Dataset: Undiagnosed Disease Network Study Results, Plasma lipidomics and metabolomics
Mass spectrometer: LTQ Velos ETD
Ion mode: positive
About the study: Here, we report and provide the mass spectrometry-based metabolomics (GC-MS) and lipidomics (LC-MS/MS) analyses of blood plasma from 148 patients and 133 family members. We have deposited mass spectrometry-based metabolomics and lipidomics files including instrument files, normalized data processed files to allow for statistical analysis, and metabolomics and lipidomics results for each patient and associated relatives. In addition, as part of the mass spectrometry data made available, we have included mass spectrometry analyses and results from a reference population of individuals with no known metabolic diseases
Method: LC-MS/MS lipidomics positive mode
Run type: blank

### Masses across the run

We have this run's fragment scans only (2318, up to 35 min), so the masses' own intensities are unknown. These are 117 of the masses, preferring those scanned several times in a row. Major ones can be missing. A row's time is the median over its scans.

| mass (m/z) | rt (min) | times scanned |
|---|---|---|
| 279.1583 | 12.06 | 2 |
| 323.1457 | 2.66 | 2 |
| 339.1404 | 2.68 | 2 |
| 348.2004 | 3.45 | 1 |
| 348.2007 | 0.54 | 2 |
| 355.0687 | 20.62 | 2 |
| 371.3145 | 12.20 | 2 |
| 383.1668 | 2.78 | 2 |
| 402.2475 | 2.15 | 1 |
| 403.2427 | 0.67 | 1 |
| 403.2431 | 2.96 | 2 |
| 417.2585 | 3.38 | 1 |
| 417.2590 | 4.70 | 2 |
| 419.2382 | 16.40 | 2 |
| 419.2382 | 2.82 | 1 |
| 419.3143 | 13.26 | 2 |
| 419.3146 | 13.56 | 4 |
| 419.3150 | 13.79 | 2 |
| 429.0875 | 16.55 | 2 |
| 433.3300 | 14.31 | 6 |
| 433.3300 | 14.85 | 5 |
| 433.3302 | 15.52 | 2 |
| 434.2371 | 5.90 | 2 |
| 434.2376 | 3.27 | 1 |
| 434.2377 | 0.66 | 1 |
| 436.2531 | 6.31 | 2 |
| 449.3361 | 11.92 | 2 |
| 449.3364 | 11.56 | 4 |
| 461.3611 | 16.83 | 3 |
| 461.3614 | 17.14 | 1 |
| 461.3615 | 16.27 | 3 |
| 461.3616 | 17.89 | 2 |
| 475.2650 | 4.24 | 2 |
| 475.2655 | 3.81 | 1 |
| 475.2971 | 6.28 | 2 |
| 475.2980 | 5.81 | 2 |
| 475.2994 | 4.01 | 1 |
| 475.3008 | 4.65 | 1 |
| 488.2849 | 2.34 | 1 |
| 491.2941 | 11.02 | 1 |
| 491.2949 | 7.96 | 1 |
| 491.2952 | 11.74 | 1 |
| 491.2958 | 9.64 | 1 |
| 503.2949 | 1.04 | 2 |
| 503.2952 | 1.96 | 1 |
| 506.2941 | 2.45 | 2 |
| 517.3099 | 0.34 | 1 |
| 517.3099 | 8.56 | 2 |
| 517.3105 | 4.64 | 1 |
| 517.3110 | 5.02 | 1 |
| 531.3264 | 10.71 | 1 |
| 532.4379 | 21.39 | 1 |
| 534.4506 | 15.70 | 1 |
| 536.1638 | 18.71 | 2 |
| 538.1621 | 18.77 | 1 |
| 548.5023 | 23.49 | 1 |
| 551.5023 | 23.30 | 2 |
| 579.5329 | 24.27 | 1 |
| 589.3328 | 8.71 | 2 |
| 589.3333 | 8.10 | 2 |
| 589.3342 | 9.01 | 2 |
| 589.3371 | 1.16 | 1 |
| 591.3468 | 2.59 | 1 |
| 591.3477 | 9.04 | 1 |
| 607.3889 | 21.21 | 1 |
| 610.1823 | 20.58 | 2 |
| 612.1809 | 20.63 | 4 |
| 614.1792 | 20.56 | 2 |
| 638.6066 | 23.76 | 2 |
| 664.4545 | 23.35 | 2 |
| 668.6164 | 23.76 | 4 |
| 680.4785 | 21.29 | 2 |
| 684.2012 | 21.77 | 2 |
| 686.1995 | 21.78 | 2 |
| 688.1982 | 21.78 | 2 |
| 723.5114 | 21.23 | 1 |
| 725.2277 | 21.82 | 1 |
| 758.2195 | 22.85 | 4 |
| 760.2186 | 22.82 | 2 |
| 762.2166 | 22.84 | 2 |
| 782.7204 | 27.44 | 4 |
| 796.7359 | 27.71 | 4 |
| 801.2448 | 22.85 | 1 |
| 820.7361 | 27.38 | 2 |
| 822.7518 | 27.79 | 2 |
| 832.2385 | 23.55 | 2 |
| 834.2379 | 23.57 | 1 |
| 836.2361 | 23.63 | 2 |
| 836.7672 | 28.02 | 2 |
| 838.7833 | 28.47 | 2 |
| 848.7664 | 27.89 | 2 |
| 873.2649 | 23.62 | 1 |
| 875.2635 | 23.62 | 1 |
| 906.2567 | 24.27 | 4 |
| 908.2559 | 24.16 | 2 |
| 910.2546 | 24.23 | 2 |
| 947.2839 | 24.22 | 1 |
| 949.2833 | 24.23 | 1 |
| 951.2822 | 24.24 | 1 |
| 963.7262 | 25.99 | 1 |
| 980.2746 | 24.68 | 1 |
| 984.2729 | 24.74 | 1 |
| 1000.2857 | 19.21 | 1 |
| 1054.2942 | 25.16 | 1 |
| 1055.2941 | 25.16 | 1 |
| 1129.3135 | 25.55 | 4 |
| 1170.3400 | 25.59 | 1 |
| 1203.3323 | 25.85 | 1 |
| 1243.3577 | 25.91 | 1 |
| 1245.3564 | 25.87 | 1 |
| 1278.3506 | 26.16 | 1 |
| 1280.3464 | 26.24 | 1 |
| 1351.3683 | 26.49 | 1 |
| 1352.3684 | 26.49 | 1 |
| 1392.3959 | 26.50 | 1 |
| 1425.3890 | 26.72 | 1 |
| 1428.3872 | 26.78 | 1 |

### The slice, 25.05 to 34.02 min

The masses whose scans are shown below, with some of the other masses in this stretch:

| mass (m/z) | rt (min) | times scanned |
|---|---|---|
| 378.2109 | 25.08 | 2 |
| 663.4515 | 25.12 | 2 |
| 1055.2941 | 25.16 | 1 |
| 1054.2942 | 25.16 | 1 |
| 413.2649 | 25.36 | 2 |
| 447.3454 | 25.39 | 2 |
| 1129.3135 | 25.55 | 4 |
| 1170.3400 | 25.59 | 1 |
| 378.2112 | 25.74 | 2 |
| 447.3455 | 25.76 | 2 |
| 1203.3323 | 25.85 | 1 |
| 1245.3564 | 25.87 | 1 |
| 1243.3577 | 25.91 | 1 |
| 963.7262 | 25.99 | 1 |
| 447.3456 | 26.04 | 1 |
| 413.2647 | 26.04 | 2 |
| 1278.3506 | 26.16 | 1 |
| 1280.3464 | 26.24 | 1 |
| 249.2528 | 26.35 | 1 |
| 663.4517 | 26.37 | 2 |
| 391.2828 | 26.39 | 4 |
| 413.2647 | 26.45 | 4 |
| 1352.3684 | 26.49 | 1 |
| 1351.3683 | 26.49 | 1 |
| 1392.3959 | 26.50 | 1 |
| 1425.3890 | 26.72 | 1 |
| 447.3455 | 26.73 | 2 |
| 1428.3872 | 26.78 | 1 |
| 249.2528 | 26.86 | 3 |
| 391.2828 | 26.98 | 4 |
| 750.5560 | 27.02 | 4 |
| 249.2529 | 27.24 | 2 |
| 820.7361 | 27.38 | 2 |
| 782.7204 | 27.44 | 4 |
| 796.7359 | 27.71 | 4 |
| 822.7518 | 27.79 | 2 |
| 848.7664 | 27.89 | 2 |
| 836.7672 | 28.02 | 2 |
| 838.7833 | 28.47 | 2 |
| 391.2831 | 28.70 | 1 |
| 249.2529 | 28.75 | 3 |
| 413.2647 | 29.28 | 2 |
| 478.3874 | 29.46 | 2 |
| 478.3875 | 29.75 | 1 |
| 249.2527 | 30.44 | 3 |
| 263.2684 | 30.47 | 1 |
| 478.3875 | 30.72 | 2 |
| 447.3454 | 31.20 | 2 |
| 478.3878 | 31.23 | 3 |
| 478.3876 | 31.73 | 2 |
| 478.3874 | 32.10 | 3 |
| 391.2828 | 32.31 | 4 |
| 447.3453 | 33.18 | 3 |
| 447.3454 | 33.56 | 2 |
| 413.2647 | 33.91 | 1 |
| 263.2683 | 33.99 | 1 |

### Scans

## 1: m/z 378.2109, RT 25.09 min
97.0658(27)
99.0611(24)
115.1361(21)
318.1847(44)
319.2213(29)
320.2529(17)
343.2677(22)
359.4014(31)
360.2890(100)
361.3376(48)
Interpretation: Tentative composition C17H32NO8+. A better scan would help confirm this.

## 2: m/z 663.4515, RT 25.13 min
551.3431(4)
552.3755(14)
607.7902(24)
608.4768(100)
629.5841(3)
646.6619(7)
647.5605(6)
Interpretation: Tentative composition C42H64O4P+. A better scan would help confirm this.

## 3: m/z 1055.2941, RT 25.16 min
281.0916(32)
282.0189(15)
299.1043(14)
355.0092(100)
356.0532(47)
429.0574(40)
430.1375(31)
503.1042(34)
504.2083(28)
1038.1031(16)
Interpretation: Reads as siloxane background ion. A better scan would help confirm this.

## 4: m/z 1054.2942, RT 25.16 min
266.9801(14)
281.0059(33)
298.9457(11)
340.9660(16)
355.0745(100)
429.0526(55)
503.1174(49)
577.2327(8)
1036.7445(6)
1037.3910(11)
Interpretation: Reads as siloxane background ion. A better scan would help confirm this.

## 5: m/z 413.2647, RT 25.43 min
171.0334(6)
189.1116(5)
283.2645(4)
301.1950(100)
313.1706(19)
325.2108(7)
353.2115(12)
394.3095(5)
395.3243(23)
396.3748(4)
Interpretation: Tentative composition C24H38NaO4+. Another ion of the same compound would help confirm this.

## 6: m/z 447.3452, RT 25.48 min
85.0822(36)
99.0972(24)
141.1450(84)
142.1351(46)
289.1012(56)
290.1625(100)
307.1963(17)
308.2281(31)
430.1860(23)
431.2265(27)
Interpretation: Tentative composition C28H47O4+. A better scan would help confirm this. Much of the strong signal is not assigned to this ion.

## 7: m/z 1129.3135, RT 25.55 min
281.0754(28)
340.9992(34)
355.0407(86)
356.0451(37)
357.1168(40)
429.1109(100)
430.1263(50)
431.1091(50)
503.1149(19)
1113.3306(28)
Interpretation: Reads as siloxane background ion. A better scan would help confirm this.

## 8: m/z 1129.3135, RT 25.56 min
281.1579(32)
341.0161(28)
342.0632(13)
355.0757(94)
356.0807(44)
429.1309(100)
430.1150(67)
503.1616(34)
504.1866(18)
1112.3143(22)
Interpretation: Reads as siloxane background ion. A better scan would help confirm this.

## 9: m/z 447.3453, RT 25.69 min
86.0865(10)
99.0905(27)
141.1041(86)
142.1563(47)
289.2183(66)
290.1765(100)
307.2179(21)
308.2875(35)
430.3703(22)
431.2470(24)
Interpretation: Tentative composition C28H47O4+. A better scan would help confirm this. Much of the strong signal is not assigned to this ion.

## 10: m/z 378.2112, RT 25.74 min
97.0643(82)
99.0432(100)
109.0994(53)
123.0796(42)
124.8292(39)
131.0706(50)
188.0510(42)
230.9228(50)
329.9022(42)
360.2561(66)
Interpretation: Tentative composition C17H32NO8+. The call may need more than this one scan.

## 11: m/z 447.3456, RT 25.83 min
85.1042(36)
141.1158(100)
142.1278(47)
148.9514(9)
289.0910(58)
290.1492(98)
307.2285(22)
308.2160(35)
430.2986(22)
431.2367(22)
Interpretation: Tentative composition C28H47O4+. Much of the strong signal is not assigned to this ion.

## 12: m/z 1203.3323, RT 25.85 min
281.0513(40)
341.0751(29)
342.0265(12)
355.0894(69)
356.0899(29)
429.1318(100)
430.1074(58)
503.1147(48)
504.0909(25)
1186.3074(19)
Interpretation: Reads as siloxane background ion. A better scan would help confirm this.

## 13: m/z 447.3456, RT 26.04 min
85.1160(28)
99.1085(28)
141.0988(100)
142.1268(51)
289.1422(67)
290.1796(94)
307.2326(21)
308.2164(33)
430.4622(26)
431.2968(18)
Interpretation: Tentative composition C28H47O4+. Much of the strong signal is not assigned to this ion.

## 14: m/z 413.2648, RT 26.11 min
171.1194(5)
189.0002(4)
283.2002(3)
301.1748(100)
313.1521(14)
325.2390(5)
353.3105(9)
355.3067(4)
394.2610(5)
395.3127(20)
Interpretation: Tentative composition C24H38NaO4+. A better scan would help confirm this.

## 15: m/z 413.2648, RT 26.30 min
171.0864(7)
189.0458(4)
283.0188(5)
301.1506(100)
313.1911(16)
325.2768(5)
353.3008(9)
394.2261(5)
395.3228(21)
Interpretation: Tentative composition C24H38NaO4+. A better scan would help confirm this.

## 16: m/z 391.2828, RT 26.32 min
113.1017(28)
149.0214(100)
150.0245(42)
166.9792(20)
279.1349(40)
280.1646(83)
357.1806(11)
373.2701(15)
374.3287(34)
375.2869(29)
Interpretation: C24H39O4+; most likely C24H38O4 as [M+H]+. No structure assigned. Much of the strong signal is not assigned to this ion.

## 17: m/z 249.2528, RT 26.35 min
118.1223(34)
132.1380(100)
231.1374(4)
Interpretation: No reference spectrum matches. Formula: undetermined. Fragments with one fitting formula: 132.1380 C7H18NO+, 118.1223 C6H16NO+.

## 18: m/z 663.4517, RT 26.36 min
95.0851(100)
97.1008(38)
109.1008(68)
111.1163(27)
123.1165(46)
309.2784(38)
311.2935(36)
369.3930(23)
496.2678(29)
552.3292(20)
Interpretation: Likely Tris(2,4-di-tert-butylphenyl)phosphate, CC(C)(C)c1ccc(OP(=O)(Oc2ccc(C(C)(C)C)cc2C(C)(C)C)Oc2ccc(C(C)(C)C)cc2C(C)(C)C)c(C(C)(C)C)c1 (C42H63O4P, [M+H]+). A better scan would help confirm this.
Possible structures for C42H63O4P [M+H]+ (probability): 0.76 Tris(2,4-di-tert-butylphenyl)phosphate, CC(C)(C)c1ccc(OP(=O)(Oc2ccc(C(C)(C)C)cc2C(C)(C)C)Oc2ccc(C(C)(C)C)cc2C(C)(C)C)c(C(C)(C)C)c1; 0.24 something else
Fragment ions: 123.1165: C9H15+; 111.1163: C8H15+; 109.1008: C8H13+; 97.1008: C7H13+; 95.0851: C7H11+

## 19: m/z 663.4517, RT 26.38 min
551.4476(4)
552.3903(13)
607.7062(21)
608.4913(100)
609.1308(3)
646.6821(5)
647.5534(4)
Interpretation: Tentative composition C42H64O4P+. A better scan would help confirm this. Much of the strong signal is not assigned to this ion.

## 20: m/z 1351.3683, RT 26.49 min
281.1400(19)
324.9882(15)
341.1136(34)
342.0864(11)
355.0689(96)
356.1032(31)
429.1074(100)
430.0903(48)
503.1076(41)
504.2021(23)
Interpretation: Reads as siloxane background ion. A better scan would help confirm this.

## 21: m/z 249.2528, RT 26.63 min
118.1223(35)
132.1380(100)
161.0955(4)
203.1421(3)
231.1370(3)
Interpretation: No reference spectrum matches. Formula: undetermined. Fragments with one fitting formula: 132.1380 C7H18NO+, 118.1223 C6H16NO+.

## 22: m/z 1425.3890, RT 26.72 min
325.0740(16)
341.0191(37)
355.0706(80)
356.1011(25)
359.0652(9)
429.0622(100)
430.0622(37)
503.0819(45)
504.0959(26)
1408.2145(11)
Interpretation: Reads as siloxane background ion. A better scan would help confirm this.

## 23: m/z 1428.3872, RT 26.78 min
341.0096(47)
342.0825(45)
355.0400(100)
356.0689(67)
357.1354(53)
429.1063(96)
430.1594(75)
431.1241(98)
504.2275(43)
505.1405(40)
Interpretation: Reads as siloxane background ion. A better scan would help confirm this.

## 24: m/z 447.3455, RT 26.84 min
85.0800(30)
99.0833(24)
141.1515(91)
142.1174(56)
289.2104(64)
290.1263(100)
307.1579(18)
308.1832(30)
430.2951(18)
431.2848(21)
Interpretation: Tentative composition C28H47O4+. Much of the strong signal is not assigned to this ion.

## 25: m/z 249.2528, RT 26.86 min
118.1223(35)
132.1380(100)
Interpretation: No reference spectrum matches. Formula: undetermined. Fragments with one fitting formula: 132.1380 C7H18NO+, 118.1223 C6H16NO+.

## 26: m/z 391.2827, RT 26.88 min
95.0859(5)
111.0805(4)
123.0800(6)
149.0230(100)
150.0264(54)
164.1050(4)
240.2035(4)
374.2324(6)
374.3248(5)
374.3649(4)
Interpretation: Tentatively Dioctyl Phthalate, CCCCCCCCOC(=O)c1ccccc1C(=O)OCCCCCCCC or a related isomer (C24H38O4, [M+H]+). Class: Benzene and substituted derivatives.
Fragment ions: 149.0230: C8H5O3+; 123.0800: C8H11O+; 95.0859: C7H11+

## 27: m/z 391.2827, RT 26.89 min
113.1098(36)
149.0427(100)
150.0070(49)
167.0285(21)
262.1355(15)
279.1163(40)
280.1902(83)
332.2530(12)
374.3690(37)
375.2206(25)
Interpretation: Tentative composition C24H39O4+. A better scan would help confirm this. Much of the strong signal is not assigned to this ion.

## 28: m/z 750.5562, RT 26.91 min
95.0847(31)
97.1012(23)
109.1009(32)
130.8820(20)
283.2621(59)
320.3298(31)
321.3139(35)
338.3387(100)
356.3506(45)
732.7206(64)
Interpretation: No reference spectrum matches. Formula: undetermined. Fragments with one fitting formula: 109.1009 C8H13+, 97.1012 C7H13+, 95.0847 C7H11+.

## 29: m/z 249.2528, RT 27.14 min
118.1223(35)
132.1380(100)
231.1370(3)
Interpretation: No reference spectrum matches. Formula: undetermined. Fragments with one fitting formula: 132.1380 C7H18NO+, 118.1223 C6H16NO+.

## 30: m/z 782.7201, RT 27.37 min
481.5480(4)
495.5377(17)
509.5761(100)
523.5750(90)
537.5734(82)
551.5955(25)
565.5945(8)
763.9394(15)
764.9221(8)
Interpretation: Ion formula C48H96NO6+; adduct and structure open. A better scan would help confirm this.

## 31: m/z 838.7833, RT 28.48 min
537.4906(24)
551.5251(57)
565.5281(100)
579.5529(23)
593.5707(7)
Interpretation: Ion formula C52H104NO6+; adduct and structure open.

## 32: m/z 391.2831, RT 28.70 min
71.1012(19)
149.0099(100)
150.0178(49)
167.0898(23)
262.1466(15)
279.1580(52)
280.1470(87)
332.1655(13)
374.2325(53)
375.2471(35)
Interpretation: Tentative composition C24H39O4+. Much of the strong signal is not assigned to this ion.

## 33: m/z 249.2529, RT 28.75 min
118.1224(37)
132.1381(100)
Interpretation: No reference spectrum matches. Formula: undetermined. Fragments with one fitting formula: 132.1381 C7H18NO+, 118.1224 C6H16NO+.

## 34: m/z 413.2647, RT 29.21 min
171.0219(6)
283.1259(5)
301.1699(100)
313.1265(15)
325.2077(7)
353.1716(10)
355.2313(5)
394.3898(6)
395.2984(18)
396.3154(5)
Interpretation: Tentative composition C24H38NaO4+. A better scan would help confirm this.

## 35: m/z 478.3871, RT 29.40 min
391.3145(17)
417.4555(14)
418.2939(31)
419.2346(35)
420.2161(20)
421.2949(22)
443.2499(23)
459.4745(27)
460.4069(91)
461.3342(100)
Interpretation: Tentative composition C29H52NO4+. A better scan would help confirm this.

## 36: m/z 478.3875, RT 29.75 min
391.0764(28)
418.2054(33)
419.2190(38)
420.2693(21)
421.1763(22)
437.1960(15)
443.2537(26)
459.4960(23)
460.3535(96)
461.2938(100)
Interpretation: Tentative composition C29H52NO4+. A better scan would help confirm this.

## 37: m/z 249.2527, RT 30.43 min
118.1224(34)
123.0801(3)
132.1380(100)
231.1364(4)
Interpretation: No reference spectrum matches. Formula: undetermined. Fragments with one fitting formula: 132.1380 C7H18NO+, 118.1224 C6H16NO+.

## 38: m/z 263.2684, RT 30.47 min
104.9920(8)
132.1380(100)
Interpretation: Tentative composition C14H35N2O2+.
Fragment ions: 132.1380: C7H18NO+

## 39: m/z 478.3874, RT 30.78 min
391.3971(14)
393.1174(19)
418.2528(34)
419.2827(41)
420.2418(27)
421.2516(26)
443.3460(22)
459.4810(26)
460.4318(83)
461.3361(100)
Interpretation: Tentative composition C29H52NO4+. A better scan would help confirm this.

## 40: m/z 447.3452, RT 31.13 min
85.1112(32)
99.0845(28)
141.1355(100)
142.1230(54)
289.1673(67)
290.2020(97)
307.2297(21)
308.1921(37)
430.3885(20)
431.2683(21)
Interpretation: Tentative composition C28H47O4+. A better scan would help confirm this. Much of the strong signal is not assigned to this ion.

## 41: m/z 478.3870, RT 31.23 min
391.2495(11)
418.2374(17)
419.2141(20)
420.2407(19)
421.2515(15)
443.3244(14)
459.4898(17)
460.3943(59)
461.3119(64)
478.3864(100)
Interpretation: Tentative composition C29H52NO4+. A better scan would help confirm this.

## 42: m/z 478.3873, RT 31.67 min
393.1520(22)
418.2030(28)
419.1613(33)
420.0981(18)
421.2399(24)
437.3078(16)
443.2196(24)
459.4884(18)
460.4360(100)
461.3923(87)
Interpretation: Tentative composition C29H52NO4+. A better scan would help confirm this.

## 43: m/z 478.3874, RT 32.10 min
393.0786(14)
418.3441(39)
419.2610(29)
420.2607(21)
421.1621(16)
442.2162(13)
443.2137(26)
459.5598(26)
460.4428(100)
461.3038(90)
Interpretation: Tentative composition C29H52NO4+. A better scan would help confirm this.

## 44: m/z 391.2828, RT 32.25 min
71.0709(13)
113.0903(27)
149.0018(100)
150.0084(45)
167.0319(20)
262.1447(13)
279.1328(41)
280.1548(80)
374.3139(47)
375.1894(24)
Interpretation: Tentative composition C24H39O4+. A better scan would help confirm this. Much of the strong signal is not assigned to this ion.

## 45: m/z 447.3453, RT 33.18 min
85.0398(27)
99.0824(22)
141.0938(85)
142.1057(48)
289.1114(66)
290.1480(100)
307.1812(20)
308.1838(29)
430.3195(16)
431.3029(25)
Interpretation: Tentative composition C28H47O4+. A better scan would help confirm this. Much of the strong signal is not assigned to this ion.

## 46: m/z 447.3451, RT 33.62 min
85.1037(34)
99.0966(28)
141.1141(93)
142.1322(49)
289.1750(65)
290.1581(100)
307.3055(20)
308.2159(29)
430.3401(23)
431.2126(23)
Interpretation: Tentative composition C28H47O4+. A better scan would help confirm this. Much of the strong signal is not assigned to this ion.

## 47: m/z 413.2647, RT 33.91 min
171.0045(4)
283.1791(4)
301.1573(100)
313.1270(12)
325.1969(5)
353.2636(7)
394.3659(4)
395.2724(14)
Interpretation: Ion formula C24H38NaO4+; adduct and structure open. Another ion of the same compound would help confirm this.

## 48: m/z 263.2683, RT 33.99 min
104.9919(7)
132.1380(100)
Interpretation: Tentative composition C14H35N2O2+.
Fragment ions: 132.1380: C7H18NO+

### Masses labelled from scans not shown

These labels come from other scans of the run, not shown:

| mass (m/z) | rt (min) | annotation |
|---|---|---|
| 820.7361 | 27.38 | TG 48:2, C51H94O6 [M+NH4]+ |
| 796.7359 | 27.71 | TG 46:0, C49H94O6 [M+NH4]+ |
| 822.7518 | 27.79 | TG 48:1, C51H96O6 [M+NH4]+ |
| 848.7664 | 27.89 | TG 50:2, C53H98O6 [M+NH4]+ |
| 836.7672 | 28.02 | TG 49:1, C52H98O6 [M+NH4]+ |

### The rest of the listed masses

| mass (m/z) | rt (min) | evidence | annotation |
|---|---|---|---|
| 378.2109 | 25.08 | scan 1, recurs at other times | tentatively C17H32NO8+ (perhaps background, or a peak's tail) |
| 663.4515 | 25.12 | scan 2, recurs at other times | tentatively C42H64O4P+ (perhaps background, or a peak's tail) |
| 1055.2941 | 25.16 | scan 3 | probably a siloxane background ion |
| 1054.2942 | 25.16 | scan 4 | probably a siloxane background ion |
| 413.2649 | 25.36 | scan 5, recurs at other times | tentatively C24H38NaO4+ (perhaps background, or a peak's tail) |
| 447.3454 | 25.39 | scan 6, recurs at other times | tentatively C28H47O4+ (the spectrum may be mixed) (perhaps background, or a peak's tail) |
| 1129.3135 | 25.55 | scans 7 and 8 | probably a siloxane background ion |
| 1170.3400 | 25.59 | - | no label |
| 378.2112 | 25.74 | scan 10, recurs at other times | tentatively C17H32NO8+ (perhaps background, or a peak's tail) |
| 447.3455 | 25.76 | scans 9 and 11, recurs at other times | tentatively C28H47O4+ (the spectrum may be mixed) (perhaps background, or a peak's tail) |
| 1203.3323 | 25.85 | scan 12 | probably a siloxane background ion |
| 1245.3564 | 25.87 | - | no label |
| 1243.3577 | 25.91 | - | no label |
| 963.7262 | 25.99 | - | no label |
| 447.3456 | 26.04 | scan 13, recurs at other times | tentatively C28H47O4+ (the spectrum may be mixed) (perhaps background, or a peak's tail) |
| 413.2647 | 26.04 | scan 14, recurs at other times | tentatively C24H38NaO4+ (perhaps background, or a peak's tail) |
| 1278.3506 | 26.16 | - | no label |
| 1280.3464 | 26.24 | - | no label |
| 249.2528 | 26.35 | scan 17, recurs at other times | no label (perhaps background, or a peak's tail) |
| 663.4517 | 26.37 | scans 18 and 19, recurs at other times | likely Tris(2,4-di-tert-butylphenyl)phosphate, C42H63O4P [M+H]+, usually a lab contaminant (perhaps background, or a peak's tail) |
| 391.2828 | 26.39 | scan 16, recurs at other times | probably C24H38O4 [M+H]+ (the spectrum may be mixed) (perhaps background, or a peak's tail) |
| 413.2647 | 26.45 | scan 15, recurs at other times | tentatively C24H38NaO4+ (perhaps background, or a peak's tail) |
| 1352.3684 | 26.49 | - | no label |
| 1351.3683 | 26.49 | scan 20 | probably a siloxane background ion |
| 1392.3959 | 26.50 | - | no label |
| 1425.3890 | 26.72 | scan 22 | probably a siloxane background ion |
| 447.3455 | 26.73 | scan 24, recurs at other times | tentatively C28H47O4+ (the spectrum may be mixed) (perhaps background, or a peak's tail) |
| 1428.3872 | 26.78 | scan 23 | probably a siloxane background ion |
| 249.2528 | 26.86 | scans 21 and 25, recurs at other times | no label (perhaps background, or a peak's tail) |
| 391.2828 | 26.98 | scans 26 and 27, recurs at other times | tentatively Dioctyl Phthalate or an isomer, C24H38O4 [M+H]+, usually a lab contaminant (perhaps background, or a peak's tail) |
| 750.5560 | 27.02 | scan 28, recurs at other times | no label (perhaps background, or a peak's tail) |
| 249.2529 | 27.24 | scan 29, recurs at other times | no label (perhaps background, or a peak's tail) |
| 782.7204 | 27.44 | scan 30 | probably C48H96NO6+ |
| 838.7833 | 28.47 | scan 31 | probably C52H104NO6+ |
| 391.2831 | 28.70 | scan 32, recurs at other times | tentatively C24H39O4+ (the spectrum may be mixed) (perhaps background, or a peak's tail) |
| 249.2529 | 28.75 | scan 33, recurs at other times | no label (perhaps background, or a peak's tail) |
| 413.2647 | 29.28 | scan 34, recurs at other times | tentatively C24H38NaO4+ (perhaps background, or a peak's tail) |
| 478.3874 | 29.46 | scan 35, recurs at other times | tentatively C29H52NO4+ (perhaps background, or a peak's tail) |
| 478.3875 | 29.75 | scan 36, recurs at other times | tentatively C29H52NO4+ (perhaps background, or a peak's tail) |
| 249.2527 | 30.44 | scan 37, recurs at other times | no label (perhaps background, or a peak's tail) |
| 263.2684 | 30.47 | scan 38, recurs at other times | tentatively C14H35N2O2+ (perhaps background, or a peak's tail) |
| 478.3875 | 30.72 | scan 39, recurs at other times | tentatively C29H52NO4+ (perhaps background, or a peak's tail) |
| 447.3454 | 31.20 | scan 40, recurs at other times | tentatively C28H47O4+ (the spectrum may be mixed) (perhaps background, or a peak's tail) |
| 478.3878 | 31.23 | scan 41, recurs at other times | tentatively C29H52NO4+ (perhaps background, or a peak's tail) |
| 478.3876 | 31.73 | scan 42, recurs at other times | tentatively C29H52NO4+ (perhaps background, or a peak's tail) |
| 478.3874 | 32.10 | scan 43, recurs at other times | tentatively C29H52NO4+ (perhaps background, or a peak's tail) |
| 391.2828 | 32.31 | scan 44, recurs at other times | tentatively C24H39O4+ (the spectrum may be mixed) (perhaps background, or a peak's tail) |
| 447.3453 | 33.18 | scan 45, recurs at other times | tentatively C28H47O4+ (the spectrum may be mixed) (perhaps background, or a peak's tail) |
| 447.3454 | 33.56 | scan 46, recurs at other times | tentatively C28H47O4+ (the spectrum may be mixed) (perhaps background, or a peak's tail) |
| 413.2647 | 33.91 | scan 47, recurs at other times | probably C24H38NaO4+ (perhaps background, or a peak's tail) |
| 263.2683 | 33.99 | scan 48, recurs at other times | tentatively C14H35N2O2+ (perhaps background, or a peak's tail) |